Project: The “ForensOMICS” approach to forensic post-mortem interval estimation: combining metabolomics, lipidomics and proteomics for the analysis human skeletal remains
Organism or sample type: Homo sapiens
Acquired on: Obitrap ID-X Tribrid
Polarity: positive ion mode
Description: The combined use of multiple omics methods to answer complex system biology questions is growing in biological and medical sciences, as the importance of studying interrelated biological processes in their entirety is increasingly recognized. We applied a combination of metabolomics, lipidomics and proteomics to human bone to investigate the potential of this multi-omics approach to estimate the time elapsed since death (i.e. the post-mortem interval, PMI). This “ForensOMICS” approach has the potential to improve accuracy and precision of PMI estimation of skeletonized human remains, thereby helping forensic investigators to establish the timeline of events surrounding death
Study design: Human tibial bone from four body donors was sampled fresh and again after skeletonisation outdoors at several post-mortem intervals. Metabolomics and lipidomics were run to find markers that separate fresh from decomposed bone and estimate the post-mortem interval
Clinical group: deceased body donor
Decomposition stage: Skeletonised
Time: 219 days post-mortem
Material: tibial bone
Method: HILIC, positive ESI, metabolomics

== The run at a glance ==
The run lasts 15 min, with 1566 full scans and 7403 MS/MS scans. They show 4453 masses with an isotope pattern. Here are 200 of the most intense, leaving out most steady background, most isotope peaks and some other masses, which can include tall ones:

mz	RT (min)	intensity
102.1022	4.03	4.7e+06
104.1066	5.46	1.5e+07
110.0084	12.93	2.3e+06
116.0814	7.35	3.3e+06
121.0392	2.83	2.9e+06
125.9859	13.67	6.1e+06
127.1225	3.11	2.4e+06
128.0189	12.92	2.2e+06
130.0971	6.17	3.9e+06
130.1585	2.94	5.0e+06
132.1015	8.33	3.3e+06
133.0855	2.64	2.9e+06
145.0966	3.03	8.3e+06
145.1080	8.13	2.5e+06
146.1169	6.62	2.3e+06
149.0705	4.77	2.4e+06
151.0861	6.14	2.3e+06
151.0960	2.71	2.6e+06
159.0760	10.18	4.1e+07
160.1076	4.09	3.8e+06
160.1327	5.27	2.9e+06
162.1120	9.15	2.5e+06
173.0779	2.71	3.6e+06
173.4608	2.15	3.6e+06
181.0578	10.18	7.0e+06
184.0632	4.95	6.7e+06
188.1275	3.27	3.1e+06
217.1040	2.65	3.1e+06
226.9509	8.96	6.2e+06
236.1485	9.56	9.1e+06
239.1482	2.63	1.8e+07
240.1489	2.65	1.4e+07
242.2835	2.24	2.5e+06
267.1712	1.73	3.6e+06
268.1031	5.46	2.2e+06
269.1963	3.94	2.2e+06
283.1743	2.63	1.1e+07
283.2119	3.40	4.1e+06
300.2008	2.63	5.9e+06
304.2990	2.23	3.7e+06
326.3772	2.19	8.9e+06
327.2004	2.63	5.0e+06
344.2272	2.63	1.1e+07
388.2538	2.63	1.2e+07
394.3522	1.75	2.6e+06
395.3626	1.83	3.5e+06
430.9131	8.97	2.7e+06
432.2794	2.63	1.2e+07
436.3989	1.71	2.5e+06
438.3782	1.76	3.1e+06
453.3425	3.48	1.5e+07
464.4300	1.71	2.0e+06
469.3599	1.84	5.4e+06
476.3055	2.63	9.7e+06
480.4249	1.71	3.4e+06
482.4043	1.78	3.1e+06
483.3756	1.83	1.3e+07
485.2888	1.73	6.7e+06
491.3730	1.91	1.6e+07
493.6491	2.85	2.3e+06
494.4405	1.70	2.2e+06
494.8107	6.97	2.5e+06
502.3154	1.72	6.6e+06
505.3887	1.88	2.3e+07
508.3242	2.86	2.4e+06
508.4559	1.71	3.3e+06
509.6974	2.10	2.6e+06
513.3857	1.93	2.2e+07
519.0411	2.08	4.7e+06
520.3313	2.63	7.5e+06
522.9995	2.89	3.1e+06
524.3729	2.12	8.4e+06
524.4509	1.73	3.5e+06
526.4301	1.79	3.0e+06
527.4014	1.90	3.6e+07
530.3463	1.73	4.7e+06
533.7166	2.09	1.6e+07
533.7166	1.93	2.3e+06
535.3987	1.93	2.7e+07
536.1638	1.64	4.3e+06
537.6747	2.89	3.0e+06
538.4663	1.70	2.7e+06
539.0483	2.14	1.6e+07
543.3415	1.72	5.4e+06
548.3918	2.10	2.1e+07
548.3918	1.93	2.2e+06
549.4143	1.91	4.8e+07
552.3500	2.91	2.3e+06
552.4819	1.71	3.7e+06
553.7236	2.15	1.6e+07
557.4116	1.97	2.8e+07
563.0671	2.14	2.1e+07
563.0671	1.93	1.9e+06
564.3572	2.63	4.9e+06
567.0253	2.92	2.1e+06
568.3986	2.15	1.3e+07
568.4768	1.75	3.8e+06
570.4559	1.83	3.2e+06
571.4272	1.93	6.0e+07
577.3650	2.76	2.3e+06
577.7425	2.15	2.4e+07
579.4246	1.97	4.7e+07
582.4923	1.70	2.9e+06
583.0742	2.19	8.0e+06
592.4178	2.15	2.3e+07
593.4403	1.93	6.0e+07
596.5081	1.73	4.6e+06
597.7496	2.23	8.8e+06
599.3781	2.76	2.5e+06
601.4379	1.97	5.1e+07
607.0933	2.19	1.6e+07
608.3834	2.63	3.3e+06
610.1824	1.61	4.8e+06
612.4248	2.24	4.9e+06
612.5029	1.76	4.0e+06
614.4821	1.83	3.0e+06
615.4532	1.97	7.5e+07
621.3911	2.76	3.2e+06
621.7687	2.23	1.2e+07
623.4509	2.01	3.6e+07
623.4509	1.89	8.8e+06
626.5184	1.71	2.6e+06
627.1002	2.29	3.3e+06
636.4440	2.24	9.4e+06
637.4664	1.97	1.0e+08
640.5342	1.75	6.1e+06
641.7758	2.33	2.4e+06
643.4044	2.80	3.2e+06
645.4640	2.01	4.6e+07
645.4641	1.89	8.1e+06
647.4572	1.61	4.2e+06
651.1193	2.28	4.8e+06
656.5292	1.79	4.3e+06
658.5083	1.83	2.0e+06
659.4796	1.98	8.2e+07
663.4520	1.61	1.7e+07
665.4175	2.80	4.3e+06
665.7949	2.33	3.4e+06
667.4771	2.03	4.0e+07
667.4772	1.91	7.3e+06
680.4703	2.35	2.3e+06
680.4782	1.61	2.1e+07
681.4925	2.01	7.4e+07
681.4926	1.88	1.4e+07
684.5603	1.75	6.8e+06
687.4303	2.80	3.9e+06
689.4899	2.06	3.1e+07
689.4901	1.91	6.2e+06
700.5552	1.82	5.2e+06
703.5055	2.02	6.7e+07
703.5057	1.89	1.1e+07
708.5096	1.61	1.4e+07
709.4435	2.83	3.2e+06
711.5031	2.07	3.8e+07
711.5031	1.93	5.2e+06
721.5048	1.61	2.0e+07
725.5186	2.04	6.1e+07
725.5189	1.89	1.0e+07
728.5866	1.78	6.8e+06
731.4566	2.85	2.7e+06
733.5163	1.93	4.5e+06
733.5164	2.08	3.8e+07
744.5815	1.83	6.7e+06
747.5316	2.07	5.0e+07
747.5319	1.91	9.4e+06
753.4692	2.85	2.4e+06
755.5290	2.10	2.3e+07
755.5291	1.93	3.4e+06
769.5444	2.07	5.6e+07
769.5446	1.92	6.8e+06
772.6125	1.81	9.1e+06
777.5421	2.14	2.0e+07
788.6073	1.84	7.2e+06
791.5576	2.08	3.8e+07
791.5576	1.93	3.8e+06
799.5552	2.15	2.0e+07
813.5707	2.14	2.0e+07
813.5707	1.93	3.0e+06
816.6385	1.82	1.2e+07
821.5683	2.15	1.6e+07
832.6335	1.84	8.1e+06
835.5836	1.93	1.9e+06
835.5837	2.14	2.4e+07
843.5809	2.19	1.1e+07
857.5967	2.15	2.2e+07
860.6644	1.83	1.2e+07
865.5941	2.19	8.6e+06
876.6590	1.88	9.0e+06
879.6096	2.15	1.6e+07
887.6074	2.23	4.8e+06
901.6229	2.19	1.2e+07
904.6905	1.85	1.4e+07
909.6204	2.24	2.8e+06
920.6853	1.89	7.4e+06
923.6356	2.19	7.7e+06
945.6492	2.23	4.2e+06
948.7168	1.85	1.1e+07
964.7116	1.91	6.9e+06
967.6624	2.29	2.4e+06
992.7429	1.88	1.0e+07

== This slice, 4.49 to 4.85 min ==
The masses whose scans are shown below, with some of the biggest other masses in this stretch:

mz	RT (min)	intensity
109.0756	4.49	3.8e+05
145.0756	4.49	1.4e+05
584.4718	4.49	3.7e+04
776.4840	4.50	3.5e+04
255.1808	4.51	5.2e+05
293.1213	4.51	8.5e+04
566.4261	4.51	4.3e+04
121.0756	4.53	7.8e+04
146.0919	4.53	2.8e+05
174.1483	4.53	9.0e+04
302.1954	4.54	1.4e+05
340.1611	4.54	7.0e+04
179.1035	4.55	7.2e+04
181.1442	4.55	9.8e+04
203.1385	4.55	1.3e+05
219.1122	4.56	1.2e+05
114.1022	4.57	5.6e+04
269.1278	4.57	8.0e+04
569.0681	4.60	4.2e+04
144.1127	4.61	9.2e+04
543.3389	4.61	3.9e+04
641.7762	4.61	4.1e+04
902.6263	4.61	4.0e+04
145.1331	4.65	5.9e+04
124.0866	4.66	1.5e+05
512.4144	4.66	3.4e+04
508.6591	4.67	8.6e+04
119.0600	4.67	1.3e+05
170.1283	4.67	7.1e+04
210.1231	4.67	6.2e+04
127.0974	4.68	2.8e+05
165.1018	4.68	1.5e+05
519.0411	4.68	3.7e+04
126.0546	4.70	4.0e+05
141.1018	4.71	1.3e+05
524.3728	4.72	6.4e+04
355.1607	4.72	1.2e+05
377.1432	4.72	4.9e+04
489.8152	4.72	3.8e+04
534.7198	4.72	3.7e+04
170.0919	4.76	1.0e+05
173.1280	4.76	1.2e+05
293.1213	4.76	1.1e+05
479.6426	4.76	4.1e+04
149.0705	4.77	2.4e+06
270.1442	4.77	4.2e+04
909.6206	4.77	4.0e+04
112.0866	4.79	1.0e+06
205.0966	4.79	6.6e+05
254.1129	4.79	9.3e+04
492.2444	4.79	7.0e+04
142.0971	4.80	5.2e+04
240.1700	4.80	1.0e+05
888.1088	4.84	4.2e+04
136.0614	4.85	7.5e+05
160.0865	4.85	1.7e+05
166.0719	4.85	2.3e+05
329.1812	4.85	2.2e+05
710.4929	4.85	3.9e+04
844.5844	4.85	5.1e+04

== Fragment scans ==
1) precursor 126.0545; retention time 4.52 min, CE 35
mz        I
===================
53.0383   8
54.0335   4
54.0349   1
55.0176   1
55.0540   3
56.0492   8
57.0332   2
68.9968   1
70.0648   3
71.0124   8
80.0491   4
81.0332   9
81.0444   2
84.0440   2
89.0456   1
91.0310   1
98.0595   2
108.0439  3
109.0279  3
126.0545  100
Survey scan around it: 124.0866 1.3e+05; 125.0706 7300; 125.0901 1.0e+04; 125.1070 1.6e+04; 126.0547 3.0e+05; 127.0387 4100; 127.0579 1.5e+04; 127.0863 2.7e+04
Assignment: C6H8NO2+; most likely C6H7NO2 as [M+H]+. No structure assigned. Confidence 0.99.
Ranked candidates for C6H7NO2 [M+H]+:
- 2-methyl-4H-1,4-oxazepin-5-one, CC1=CNC(=O)C=CO1 (0.06)
- Cc1occc(=O)c1N (in silico) (0.04)
- Cc1c(N)occc1=O (in silico) (0.03)
- not listed (0.87)
Peaks:
- 53.0383 C4H5+
- 54.0335 C3H4N+
- 55.0176 C3H3O+
- 55.0540 C4H7+
- 56.0492 C3H6N+
- 57.0332 C3H5O+
- 68.9968 C3HO2+
- 70.0648 C4H8N+
- 71.0124 C3H3O2+
- 80.0491 C5H6N+
- 81.0332 C5H5O+
- 84.0440 C4H6NO+
- 98.0595 C5H8NO+
- 108.0439 C6H6NO+
- 109.0279 C6H5O2+
- 126.0545 C6H8NO2+ precursor

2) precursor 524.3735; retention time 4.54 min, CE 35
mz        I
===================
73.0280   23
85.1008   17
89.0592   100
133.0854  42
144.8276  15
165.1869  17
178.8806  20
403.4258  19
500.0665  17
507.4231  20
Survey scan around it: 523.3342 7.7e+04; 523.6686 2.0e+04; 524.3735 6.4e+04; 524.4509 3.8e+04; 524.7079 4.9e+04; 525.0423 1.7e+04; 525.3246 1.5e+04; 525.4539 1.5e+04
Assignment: No confident match or formula. The spectrum may be mixed.

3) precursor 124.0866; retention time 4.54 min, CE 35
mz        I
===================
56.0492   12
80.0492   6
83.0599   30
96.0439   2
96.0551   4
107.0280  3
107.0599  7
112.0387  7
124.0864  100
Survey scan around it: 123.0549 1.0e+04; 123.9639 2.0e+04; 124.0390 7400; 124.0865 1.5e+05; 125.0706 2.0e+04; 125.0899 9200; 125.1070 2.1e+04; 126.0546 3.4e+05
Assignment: Composition C6H10N3+; not identified further. Confidence 0.99.
Peaks:
- 56.0492 C3H6N+
- 80.0492 C5H6N+
- 83.0599 C4H7N2+
- 96.0551 C4H6N3+
- 107.0599 C6H7N2+
- 124.0864 C6H10N3+ precursor

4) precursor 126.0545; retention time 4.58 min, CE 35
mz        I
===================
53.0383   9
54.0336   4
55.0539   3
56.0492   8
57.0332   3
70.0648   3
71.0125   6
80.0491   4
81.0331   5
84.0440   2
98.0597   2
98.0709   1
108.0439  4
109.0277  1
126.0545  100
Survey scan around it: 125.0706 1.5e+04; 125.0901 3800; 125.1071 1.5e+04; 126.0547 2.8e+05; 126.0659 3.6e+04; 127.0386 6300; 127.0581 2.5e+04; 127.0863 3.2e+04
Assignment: C6H8NO2+; most likely C6H7NO2 as [M+H]+. No structure assigned. Confidence 0.99.
Ranked candidates for C6H7NO2 [M+H]+:
- 2-methyl-4H-1,4-oxazepin-5-one, CC1=CNC(=O)C=CO1 (0.06)
- Cc1occc(=O)c1N (in silico) (0.04)
- Cc1c(N)occc1=O (in silico) (0.03)
- not listed (0.87)
Peaks:
- 53.0383 C4H5+
- 54.0336 C3H4N+
- 55.0539 C4H7+
- 56.0492 C3H6N+
- 57.0332 C3H5O+
- 70.0648 C4H8N+
- 71.0125 C3H3O2+
- 80.0491 C5H6N+
- 81.0331 C5H5O+
- 84.0440 C4H6NO+
- 98.0597 C5H8NO+
- 108.0439 C6H6NO+
- 109.0277 C6H5O2+
- 126.0545 C6H8NO2+ precursor

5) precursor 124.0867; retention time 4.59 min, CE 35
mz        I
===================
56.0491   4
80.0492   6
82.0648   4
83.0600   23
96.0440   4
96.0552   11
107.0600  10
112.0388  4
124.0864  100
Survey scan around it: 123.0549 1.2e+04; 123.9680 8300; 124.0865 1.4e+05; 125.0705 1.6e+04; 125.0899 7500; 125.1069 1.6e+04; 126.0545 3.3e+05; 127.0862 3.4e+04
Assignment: Composition C6H10N3+; not identified further. Confidence 1.00.
Peaks:
- 56.0491 C3H6N+
- 80.0492 C5H6N+
- 82.0648 C5H8N+
- 83.0600 C4H7N2+
- 96.0552 C4H6N3+
- 107.0600 C6H7N2+
- 124.0864 C6H10N3+ precursor

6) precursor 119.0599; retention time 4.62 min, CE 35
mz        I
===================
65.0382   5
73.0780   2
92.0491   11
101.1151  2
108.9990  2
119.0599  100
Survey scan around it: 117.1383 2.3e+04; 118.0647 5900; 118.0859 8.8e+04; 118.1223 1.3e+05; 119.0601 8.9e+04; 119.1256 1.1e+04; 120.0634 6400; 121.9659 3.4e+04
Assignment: C7H7N2+; most likely C7H6N2 as [M+H]+. No structure assigned. Confidence 0.98.
Ranked candidates for C7H6N2 [M+H]+:
- 7-Azaindole, c1cnc2[nH]ccc2c1 (0.48)
- Indazole, c1ccc2[nH]ncc2c1 (0.08)
- not listed (0.44)
Peaks:
- 65.0382 C5H5+
- 92.0491 C6H6N+
- 119.0599 C7H7N2+ precursor

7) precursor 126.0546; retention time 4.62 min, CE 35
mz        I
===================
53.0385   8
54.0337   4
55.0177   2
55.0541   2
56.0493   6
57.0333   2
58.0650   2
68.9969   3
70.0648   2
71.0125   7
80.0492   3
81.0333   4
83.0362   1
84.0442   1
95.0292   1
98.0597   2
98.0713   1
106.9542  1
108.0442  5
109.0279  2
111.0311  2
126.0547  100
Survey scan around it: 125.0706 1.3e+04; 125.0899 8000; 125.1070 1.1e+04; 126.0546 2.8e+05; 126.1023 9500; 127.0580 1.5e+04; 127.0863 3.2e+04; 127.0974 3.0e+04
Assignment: C6H8NO2+; most likely C6H7NO2 as [M+H]+. No structure assigned. Confidence 0.98.
Ranked candidates for C6H7NO2 [M+H]+:
- 2-methyl-4H-1,4-oxazepin-5-one, CC1=CNC(=O)C=CO1 (0.06)
- Cc1occc(=O)c1N (in silico) (0.04)
- Cc1c(N)occc1=O (in silico) (0.03)
- not listed (0.87)
Peaks:
- 53.0385 C4H5+
- 54.0337 C3H4N+
- 55.0177 C3H3O+
- 55.0541 C4H7+
- 56.0493 C3H6N+
- 57.0333 C3H5O+
- 68.9969 C3HO2+
- 70.0648 C4H8N+
- 71.0125 C3H3O2+
- 80.0492 C5H6N+
- 81.0333 C5H5O+
- 84.0442 C4H6NO+
- 98.0597 C5H8NO+
- 108.0442 C6H6NO+
- 109.0279 C6H5O2+
- 111.0311 C5H5NO2+•
- 126.0547 C6H8NO2+ precursor

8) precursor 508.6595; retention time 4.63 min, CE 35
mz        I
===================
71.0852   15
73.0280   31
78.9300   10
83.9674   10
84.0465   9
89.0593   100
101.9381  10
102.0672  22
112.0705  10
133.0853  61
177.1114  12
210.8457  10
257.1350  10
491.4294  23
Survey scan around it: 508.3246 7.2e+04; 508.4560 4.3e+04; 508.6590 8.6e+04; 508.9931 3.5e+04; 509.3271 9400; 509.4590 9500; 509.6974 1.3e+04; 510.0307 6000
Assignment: No confident match or formula. The spectrum may be mixed.

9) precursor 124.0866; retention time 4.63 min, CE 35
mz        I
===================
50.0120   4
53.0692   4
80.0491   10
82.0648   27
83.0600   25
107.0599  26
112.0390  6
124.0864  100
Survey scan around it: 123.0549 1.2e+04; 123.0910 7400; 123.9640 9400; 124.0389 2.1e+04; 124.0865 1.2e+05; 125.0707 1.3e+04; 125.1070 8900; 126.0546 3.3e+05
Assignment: Composition C6H10N3+; not identified further. Confidence 1.00. Class: Diazines.
Peaks:
- 80.0491 C5H6N+
- 82.0648 C5H8N+
- 83.0600 C4H7N2+
- 107.0599 C6H7N2+
- 124.0864 C6H10N3+ precursor

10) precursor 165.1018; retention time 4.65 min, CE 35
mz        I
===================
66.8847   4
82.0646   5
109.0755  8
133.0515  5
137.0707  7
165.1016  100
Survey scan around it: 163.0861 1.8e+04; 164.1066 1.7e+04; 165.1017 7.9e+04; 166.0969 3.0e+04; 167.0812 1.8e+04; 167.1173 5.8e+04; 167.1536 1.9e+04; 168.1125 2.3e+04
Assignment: C9H13N2O+; most likely C9H12N2O as [M+H]+. No structure assigned. Confidence 0.91.
Peaks:
- 82.0646 C5H8N+
- 109.0755 C6H9N2+
- 133.0515 C8H7NO+•
- 137.0707 C7H9N2O+
- 165.1016 C9H13N2O+ precursor

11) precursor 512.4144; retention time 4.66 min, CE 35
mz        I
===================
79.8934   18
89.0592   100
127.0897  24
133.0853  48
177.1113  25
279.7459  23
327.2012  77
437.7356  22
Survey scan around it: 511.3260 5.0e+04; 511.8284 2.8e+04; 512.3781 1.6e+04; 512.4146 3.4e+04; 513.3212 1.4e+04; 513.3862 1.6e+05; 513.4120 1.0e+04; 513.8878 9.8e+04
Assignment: C26H58NO8+; most likely C26H54O8 as [M+NH4]+. No structure assigned. Confidence 0.93. Class: Organooxygen compounds.
Peaks:
- 89.0592 C4H9O2+
- 133.0853 C6H13O3+
- 177.1113 C8H17O4+

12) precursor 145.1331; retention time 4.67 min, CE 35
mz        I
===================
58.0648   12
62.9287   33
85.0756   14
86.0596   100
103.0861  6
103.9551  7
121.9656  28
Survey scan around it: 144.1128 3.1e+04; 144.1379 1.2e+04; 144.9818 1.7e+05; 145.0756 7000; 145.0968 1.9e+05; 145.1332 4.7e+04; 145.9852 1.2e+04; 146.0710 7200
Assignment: C7H17N2O+; most likely C7H16N2O as [M+H]+. No structure assigned. Confidence 0.94.
Peaks:
- 58.0648 C3H8N+
- 85.0756 C4H9N2+
- 86.0596 C4H8NO+
- 103.0861 C4H11N2O+

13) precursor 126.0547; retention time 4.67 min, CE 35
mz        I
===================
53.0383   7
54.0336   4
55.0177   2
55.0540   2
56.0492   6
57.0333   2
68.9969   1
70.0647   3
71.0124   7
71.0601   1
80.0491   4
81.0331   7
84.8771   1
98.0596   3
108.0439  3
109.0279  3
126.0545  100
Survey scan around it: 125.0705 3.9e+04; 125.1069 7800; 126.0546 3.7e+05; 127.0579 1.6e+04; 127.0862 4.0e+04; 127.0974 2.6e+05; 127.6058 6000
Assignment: C6H8NO2+; most likely C6H7NO2 as [M+H]+. No structure assigned. Confidence 0.99.
Ranked candidates for C6H7NO2 [M+H]+:
- 2-methyl-4H-1,4-oxazepin-5-one, CC1=CNC(=O)C=CO1 (0.06)
- Cc1occc(=O)c1N (in silico) (0.04)
- Cc1c(N)occc1=O (in silico) (0.03)
- not listed (0.87)
Peaks:
- 53.0383 C4H5+
- 54.0336 C3H4N+
- 55.0177 C3H3O+
- 55.0540 C4H7+
- 56.0492 C3H6N+
- 57.0333 C3H5O+
- 68.9969 C3HO2+
- 70.0647 C4H8N+
- 71.0124 C3H3O2+
- 80.0491 C5H6N+
- 81.0331 C5H5O+
- 98.0596 C5H8NO+
- 108.0439 C6H6NO+
- 109.0279 C6H5O2+
- 126.0545 C6H8NO2+ precursor

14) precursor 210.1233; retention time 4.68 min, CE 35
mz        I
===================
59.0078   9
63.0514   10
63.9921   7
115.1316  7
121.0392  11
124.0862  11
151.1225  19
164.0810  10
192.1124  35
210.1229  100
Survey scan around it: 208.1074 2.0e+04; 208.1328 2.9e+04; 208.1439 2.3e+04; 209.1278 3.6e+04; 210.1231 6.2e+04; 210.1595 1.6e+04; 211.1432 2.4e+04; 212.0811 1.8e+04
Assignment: Tentative composition C10H16N3O2+. Confidence 0.73.
Peaks:
- 121.0392 C6H5N2O+
- 124.0862 C6H10N3+
- 151.1225 C9H15N2+
- 164.0810 C8H10N3O+
- 192.1124 C10H14N3O+
- 210.1229 C10H16N3O2+ precursor

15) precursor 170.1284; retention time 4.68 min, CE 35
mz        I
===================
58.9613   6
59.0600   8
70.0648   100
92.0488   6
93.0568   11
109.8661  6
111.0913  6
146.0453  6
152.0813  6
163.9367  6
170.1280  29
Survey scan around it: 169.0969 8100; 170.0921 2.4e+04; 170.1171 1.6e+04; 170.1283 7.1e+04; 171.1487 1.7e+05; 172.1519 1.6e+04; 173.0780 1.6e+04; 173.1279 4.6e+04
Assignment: C8H16N3O+; most likely C8H15N3O as [M+H]+. No structure assigned. Confidence 0.90.
Peaks:
- 59.0600 C2H7N2+
- 70.0648 C4H8N+
- 92.0488 C6H6N+
- 93.0568 C6H7N+•
- 111.0913 C6H11N2+
- 170.1280 C8H16N3O+ precursor

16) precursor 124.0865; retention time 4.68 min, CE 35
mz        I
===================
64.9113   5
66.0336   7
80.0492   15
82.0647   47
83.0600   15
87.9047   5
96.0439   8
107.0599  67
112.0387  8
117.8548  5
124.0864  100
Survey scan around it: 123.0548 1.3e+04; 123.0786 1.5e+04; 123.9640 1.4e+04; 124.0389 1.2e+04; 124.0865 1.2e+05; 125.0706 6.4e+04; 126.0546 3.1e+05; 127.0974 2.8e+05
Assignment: Composition C6H10N3+; not identified further. Confidence 1.00.
Peaks:
- 66.0336 C4H4N+
- 80.0492 C5H6N+
- 82.0647 C5H8N+
- 83.0600 C4H7N2+
- 107.0599 C6H7N2+
- 124.0864 C6H10N3+ precursor

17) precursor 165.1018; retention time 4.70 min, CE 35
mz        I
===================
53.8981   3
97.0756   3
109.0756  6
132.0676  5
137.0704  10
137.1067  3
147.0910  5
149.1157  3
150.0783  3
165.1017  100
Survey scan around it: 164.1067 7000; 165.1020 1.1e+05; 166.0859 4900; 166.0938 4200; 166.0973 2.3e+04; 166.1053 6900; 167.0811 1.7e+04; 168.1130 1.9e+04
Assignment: Composition C9H13N2O+; not identified further. Confidence 1.00.
Peaks:
- 97.0756 C5H9N2+
- 109.0756 C6H9N2+
- 132.0676 C8H8N2+•
- 137.0704 C7H9N2O+
- 137.1067 C8H13N2+
- 147.0910 C9H11N2+
- 150.0783 C8H10N2O+•
- 165.1017 C9H13N2O+ precursor

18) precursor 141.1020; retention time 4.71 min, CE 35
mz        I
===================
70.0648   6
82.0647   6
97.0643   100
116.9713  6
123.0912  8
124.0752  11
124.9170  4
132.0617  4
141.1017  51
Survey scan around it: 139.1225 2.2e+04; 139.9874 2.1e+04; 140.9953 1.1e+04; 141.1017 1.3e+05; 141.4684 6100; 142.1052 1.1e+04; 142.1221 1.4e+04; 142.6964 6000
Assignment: C7H13N2O+; most likely C7H12N2O as [M+H]+. No structure assigned. Confidence 0.73.
Peaks:
- 70.0648 C4H8N+
- 82.0647 C5H8N+
- 97.0643 C6H9O+
- 123.0912 C7H11N2+
- 124.0752 C7H10NO+
- 141.1017 C7H13N2O+ precursor

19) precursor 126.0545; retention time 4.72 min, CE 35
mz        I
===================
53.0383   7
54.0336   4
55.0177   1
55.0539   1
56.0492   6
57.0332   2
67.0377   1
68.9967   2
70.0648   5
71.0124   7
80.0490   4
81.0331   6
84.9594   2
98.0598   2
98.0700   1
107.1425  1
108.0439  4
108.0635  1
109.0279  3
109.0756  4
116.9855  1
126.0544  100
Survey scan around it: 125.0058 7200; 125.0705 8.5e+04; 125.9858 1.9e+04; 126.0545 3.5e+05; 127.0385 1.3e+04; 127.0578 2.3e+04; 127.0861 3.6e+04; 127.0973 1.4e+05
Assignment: C6H8NO2+; most likely C6H7NO2 as [M+H]+. No structure assigned. Confidence 0.98.
Ranked candidates for C6H7NO2 [M+H]+:
- 2-methyl-4H-1,4-oxazepin-5-one, CC1=CNC(=O)C=CO1 (0.06)
- Cc1occc(=O)c1N (in silico) (0.04)
- Cc1c(N)occc1=O (in silico) (0.03)
- not listed (0.87)
Peaks:
- 53.0383 C4H5+
- 54.0336 C3H4N+
- 55.0177 C3H3O+
- 55.0539 C4H7+
- 56.0492 C3H6N+
- 57.0332 C3H5O+
- 68.9967 C3HO2+
- 70.0648 C4H8N+
- 71.0124 C3H3O2+
- 80.0490 C5H6N+
- 81.0331 C5H5O+
- 98.0598 C5H8NO+
- 108.0439 C6H6NO+
- 109.0279 C6H5O2+
- 126.0544 C6H8NO2+ precursor

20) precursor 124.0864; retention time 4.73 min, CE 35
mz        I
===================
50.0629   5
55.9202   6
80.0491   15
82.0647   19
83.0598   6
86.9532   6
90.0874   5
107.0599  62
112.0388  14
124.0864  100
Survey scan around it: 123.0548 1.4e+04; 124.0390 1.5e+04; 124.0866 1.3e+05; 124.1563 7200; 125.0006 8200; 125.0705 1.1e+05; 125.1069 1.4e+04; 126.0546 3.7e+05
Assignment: C6H10N3+; most likely C6H9N3 as [M+H]+. No structure assigned. Confidence 0.97.
Peaks:
- 80.0491 C5H6N+
- 82.0647 C5H8N+
- 83.0598 C4H7N2+
- 107.0599 C6H7N2+
- 124.0864 C6H10N3+ precursor

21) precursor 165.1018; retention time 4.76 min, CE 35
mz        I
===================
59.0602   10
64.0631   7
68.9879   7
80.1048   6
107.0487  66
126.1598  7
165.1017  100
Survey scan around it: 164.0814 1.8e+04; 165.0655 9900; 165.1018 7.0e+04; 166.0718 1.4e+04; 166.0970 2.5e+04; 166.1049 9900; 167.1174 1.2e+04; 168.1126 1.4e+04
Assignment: Composition C9H13N2O+; not identified further. Confidence 0.97.
Ranked candidates for C9H12N2O [M+H]+:
- 3-(4-hydroxyphenyl)propanimidamide, N=C(N)CCc1ccc(O)cc1 (0.10)
- N'-(3-hydroxyphenyl)-N,N-dimethylformamidine, CN(C)C=Nc1cccc(O)c1 (0.06)
- CC(N)=NCc1ccc(O)cc1 (in silico) (0.05)
- not listed (0.79)
Peaks:
- 59.0602 C2H7N2+
- 107.0487 C7H7O+
- 165.1017 C9H13N2O+ precursor

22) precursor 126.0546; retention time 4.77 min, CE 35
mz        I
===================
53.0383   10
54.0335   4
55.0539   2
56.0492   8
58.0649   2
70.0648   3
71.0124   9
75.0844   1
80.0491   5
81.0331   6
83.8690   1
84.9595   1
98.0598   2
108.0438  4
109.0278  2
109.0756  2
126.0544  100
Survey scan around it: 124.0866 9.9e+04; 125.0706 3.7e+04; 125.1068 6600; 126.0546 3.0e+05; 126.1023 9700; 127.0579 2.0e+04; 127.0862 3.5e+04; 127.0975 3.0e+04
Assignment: C6H8NO2+; most likely C6H7NO2 as [M+H]+. No structure assigned. Confidence 0.97.
Ranked candidates for C6H7NO2 [M+H]+:
- 2-methyl-4H-1,4-oxazepin-5-one, CC1=CNC(=O)C=CO1 (0.06)
- Cc1occc(=O)c1N (in silico) (0.04)
- Cc1c(N)occc1=O (in silico) (0.03)
- not listed (0.87)
Peaks:
- 53.0383 C4H5+
- 54.0335 C3H4N+
- 55.0539 C4H7+
- 56.0492 C3H6N+
- 70.0648 C4H8N+
- 71.0124 C3H3O2+
- 80.0491 C5H6N+
- 81.0331 C5H5O+
- 98.0598 C5H8NO+
- 108.0438 C6H6NO+
- 109.0278 C6H5O2+
- 126.0544 C6H8NO2+ precursor

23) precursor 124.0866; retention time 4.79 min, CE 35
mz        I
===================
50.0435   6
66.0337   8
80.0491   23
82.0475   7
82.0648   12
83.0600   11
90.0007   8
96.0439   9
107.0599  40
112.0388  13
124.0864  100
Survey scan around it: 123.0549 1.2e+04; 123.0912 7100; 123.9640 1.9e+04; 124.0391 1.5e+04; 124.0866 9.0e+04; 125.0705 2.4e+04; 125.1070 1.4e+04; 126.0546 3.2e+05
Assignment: C6H10N3+; most likely C6H9N3 as [M+H]+. No structure assigned. Confidence 0.97.
Ranked candidates for C6H9N3 [M+H]+:
- 2-amino-4,6-dimethylpyrimidine, Cc1cc(C)nc(N)n1 (0.49)
- benzene-1,2,4-triamine, Nc1ccc(N)c(N)c1 (0.21)
- benzene-1,2,3-triamine, Nc1cccc(N)c1N (0.03)
- not listed (0.27)
Peaks:
- 66.0337 C4H4N+
- 80.0491 C5H6N+
- 82.0648 C5H8N+
- 83.0600 C4H7N2+
- 107.0599 C6H7N2+
- 124.0864 C6H10N3+ precursor

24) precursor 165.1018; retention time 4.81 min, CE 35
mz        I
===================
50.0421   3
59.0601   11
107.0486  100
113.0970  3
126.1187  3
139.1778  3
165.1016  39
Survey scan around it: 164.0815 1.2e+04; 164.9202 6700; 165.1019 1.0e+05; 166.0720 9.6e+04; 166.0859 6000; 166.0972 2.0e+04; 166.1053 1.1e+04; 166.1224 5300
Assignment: Composition C9H13N2O+; not identified further. Confidence 0.97.
Ranked candidates for C9H12N2O [M+H]+:
- 3-(4-hydroxyphenyl)propanimidamide, N=C(N)CCc1ccc(O)cc1 (0.14)
- N'-(3-hydroxyphenyl)-N,N-dimethylformamidine, CN(C)C=Nc1cccc(O)c1 (0.06)
- not listed (0.80)
Peaks:
- 59.0601 C2H7N2+
- 107.0486 C7H7O+
- 165.1016 C9H13N2O+ precursor

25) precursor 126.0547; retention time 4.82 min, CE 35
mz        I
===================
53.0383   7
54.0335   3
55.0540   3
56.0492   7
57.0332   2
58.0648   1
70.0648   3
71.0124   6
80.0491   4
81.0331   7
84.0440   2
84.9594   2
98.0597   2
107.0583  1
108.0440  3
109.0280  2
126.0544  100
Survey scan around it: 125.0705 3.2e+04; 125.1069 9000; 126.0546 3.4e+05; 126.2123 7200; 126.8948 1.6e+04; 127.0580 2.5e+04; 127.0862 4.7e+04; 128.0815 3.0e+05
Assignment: C6H8NO2+; most likely C6H7NO2 as [M+H]+. No structure assigned. Confidence 0.98.
Ranked candidates for C6H7NO2 [M+H]+:
- 2-methyl-4H-1,4-oxazepin-5-one, CC1=CNC(=O)C=CO1 (0.06)
- Cc1occc(=O)c1N (in silico) (0.04)
- Cc1c(N)occc1=O (in silico) (0.03)
- not listed (0.87)
Peaks:
- 53.0383 C4H5+
- 54.0335 C3H4N+
- 55.0540 C4H7+
- 56.0492 C3H6N+
- 57.0332 C3H5O+
- 70.0648 C4H8N+
- 71.0124 C3H3O2+
- 80.0491 C5H6N+
- 81.0331 C5H5O+
- 84.0440 C4H6NO+
- 98.0597 C5H8NO+
- 108.0440 C6H6NO+
- 109.0280 C6H5O2+
- 126.0544 C6H8NO2+ precursor

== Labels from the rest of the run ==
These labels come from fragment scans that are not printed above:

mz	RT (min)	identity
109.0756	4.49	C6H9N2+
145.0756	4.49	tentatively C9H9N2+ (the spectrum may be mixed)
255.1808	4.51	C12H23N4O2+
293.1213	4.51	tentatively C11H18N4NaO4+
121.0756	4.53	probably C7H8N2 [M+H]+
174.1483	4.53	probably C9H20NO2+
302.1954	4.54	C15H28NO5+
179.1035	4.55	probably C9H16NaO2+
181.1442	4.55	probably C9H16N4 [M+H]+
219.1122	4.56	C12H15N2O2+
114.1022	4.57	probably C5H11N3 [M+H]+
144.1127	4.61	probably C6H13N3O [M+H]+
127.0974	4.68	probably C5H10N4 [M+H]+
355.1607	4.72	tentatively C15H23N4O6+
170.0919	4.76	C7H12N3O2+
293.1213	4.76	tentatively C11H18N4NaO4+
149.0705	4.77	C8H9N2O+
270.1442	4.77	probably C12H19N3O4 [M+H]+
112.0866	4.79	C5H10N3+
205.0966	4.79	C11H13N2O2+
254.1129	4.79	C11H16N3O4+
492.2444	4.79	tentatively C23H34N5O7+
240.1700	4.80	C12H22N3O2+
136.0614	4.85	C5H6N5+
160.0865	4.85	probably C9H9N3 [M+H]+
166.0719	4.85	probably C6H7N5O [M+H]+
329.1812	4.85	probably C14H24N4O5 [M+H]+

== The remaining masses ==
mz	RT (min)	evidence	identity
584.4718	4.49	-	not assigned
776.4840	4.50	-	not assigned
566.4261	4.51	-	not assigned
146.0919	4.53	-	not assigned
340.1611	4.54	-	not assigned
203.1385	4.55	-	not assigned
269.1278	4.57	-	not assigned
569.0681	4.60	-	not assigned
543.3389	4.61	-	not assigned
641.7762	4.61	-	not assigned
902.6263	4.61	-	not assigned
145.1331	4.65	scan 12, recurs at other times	probably C7H16N2O [M+H]+ (perhaps background, or a peak's tail)
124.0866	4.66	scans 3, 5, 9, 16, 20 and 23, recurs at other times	probably C6H9N3 [M+H]+ (perhaps background, or a peak's tail)
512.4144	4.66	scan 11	probably C26H54O8 [M+NH4]+
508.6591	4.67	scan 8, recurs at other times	not assigned (perhaps background, or a peak's tail)
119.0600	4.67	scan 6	probably C7H6N2 [M+H]+
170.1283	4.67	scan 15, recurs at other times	probably C8H15N3O [M+H]+ (perhaps background, or a peak's tail)
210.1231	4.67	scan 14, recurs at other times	tentatively C10H16N3O2+ (perhaps background, or a peak's tail)
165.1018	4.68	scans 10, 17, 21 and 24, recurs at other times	probably C9H12N2O [M+H]+ (perhaps background, or a peak's tail)
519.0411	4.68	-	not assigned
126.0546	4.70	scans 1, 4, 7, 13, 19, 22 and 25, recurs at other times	probably C6H7NO2 [M+H]+ (perhaps background, or a peak's tail)
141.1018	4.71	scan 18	probably C7H12N2O [M+H]+
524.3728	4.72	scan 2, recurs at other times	not assigned (perhaps background, or a peak's tail)
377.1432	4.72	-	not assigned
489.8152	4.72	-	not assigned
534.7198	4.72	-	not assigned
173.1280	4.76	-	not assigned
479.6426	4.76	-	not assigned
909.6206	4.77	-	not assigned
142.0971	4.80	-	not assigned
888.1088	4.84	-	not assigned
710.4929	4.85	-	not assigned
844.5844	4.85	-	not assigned